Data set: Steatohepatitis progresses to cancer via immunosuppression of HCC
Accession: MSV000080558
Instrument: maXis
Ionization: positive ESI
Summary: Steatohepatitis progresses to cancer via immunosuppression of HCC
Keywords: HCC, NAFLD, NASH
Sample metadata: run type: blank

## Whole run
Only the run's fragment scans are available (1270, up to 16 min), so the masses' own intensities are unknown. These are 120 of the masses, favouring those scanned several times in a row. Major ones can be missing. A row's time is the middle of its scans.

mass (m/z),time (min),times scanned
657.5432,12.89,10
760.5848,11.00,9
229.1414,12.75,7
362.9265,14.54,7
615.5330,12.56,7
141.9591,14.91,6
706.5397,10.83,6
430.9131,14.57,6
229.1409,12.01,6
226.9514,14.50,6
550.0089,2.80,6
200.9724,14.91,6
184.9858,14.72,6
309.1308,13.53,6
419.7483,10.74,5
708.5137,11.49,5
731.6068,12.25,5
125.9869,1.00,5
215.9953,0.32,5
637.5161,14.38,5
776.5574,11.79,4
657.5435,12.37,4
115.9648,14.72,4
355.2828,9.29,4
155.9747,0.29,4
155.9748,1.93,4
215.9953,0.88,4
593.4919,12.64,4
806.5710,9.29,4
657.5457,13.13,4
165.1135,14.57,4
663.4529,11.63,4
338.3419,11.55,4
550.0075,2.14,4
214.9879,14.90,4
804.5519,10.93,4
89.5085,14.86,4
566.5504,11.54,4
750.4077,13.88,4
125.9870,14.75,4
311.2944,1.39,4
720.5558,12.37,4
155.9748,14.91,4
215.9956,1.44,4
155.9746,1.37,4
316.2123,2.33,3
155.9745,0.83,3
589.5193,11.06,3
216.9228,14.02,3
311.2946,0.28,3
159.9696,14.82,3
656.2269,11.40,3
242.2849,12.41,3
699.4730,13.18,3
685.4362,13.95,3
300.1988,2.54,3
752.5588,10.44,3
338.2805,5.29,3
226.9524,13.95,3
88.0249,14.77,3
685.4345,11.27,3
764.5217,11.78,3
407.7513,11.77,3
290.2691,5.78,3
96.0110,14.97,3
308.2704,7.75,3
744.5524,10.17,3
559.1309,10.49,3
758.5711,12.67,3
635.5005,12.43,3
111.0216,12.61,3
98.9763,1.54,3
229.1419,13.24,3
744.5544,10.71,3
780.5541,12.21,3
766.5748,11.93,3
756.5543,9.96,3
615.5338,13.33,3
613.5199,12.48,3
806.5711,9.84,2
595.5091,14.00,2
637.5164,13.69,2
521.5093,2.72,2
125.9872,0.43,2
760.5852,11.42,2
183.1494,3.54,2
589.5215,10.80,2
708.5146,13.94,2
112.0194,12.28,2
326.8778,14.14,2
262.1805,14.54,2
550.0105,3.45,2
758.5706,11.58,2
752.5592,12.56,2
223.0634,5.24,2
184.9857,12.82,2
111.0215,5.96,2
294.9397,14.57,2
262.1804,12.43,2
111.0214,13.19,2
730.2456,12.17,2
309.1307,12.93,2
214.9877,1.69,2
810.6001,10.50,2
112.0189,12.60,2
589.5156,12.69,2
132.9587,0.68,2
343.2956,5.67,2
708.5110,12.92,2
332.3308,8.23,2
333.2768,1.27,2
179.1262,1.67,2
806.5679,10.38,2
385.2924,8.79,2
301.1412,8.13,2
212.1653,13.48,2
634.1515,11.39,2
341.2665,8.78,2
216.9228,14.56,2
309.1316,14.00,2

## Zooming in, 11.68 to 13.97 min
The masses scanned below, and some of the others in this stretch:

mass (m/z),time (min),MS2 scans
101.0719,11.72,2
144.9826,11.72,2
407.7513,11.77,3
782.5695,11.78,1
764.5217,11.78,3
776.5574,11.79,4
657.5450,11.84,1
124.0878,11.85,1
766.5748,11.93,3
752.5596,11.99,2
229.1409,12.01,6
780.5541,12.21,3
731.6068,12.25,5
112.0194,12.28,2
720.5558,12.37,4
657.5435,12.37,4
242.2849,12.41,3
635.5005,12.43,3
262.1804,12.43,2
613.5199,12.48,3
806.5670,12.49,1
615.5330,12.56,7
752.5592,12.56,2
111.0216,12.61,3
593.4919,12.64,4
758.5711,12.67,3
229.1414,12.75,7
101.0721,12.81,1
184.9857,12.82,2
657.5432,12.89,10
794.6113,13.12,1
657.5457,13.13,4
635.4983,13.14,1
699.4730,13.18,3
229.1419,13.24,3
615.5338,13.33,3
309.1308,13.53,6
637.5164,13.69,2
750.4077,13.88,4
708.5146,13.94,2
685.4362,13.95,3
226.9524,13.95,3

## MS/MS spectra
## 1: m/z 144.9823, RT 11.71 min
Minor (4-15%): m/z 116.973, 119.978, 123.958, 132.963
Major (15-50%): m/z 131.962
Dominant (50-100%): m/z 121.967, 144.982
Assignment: Tentative composition C5H2N2NaS+. This scan alone may not settle the call. Much of the strong signal is not assigned to this ion.

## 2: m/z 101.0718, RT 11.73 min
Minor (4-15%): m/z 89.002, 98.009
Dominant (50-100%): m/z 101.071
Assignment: Tentative composition C4H9N2O+. This scan alone may not settle the call.

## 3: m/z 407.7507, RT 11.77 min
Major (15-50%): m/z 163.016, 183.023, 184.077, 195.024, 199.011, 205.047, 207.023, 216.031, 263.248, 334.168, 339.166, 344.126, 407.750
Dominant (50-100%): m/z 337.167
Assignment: No annotation.

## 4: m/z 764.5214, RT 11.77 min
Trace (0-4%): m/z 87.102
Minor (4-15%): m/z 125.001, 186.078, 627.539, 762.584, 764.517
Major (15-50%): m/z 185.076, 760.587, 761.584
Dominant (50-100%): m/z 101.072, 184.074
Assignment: Ion formula C43H75NO8P+; adduct and structure open.

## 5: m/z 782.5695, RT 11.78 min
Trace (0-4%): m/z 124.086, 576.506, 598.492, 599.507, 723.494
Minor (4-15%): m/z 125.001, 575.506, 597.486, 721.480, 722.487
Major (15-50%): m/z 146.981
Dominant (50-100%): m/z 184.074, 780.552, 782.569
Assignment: Tentative composition C44H81NO8P+.

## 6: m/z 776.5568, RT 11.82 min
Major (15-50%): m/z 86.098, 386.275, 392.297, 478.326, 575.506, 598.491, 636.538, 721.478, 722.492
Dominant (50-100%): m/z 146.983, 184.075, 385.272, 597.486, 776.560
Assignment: Tentative composition C45H79NO7P+. Confidence 0.53.
Assigned peaks: 776.560 C45H79NO7P+ precursor | 575.506 C37H67O4+ | 478.326 C24H49NO6P+ | 146.983 C4H4O4P+

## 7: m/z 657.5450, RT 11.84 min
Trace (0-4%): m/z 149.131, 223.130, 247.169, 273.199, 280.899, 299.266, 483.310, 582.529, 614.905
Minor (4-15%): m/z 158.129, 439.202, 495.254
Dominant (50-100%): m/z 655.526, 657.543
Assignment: Tentative composition C40H74NaO5+. This scan alone may not settle the call.

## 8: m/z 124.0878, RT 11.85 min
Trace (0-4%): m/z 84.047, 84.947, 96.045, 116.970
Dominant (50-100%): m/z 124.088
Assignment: Tentative composition C6H10N3+. This scan alone may not settle the call.

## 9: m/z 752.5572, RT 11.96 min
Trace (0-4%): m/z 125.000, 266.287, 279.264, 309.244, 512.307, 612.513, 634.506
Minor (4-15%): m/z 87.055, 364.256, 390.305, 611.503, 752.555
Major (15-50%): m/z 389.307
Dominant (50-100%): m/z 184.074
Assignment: Ion C43H79NO7P+, likely [M+H]+ of C43H78NO7P; structure open. Confidence 0.74. Class: Glycerophospholipids.
Assigned peaks: 752.555 C43H79NO7P+ precursor | 389.307 C25H41O3+

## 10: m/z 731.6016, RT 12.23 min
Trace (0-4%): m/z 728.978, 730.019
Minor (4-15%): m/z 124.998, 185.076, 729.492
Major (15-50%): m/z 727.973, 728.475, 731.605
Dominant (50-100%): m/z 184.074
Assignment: Tentative composition C41H84N2O6P+. Confidence 0.89. Class: Sphingolipids. This scan alone may not settle the call.
Assigned peaks: 731.605 C41H84N2O6P+ precursor | 124.998 C4HN2O3+

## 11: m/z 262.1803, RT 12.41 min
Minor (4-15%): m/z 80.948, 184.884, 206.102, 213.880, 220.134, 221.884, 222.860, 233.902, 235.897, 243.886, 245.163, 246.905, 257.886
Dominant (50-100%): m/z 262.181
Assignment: Tentative composition C16H24NO2+. This scan alone may not settle the call.

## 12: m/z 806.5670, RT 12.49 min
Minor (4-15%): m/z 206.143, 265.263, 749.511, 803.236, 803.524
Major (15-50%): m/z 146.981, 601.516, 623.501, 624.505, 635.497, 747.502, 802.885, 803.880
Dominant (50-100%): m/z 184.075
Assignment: Ion C46H81NO8P+, likely [M+H]+ of C46H80NO8P; structure open. Confidence 0.74. Class: Glycerophospholipids.
Assigned peaks: 749.511 C43H74O8P+ | 747.502 C43H72O8P+ | 184.075 C12H10NO+

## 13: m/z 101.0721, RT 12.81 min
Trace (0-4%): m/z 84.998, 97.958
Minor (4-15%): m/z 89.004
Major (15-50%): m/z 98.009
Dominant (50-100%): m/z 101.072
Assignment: Tentative composition C4H9N2O+.

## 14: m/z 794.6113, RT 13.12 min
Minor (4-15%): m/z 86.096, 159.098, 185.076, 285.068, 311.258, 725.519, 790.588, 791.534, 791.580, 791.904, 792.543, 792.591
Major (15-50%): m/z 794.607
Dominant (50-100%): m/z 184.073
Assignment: Likely the lipid PC O-38:5 (C46H84NO7P, [M+H]+). Confidence 0.74.
Assigned peaks: 794.607 C46H85NO7P+ precursor | 311.258 C19H35O3+ | 184.073 C5H15NO4P+ | 86.096 C5H12N+

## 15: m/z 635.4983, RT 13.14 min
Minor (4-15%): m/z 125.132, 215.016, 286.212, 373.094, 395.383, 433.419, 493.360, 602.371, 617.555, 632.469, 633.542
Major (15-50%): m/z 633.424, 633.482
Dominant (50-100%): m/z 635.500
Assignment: Tentative composition C40H68NaO4+. Another ion of the same compound would help confirm this.

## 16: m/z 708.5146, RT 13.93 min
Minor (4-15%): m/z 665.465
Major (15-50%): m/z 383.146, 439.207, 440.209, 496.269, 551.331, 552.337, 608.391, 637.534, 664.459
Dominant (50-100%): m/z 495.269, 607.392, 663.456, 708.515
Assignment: Losses from the precursor: C2H7N to 663.456.

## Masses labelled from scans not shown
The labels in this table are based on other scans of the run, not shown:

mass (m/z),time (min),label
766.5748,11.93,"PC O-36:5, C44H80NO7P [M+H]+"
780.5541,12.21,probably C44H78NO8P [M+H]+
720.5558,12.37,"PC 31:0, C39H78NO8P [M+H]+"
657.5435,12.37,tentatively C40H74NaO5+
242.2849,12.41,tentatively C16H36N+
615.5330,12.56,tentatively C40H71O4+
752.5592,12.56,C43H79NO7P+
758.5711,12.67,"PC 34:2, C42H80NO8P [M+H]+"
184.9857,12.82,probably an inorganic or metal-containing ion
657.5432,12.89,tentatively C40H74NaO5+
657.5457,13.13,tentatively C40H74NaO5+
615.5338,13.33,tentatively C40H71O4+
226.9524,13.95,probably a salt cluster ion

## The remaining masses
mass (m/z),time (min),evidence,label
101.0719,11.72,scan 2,tentatively C4H9N2O+
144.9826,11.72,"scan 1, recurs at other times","tentatively C5H2N2NaS+ (the spectrum may be mixed) (perhaps background, or a peak's tail)"
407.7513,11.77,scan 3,no label
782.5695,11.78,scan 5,tentatively C44H81NO8P+
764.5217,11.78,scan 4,probably C43H75NO8P+
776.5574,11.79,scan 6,tentatively C45H79NO7P+
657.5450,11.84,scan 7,tentatively C40H74NaO5+
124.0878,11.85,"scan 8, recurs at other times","tentatively C6H10N3+ (perhaps background, or a peak's tail)"
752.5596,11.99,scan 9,probably C43H78NO7P [M+H]+
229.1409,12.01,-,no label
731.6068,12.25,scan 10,tentatively C41H84N2O6P+
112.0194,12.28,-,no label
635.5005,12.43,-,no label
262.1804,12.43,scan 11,tentatively C16H24NO2+
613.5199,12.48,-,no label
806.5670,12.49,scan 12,probably C46H80NO8P [M+H]+
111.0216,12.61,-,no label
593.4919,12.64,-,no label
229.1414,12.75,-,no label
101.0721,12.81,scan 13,tentatively C4H9N2O+
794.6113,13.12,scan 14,"likely PC O-38:5, C46H84NO7P [M+H]+"
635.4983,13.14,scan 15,tentatively C40H68NaO4+
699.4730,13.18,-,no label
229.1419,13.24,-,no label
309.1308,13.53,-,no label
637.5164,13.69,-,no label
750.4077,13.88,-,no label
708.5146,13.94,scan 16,no label
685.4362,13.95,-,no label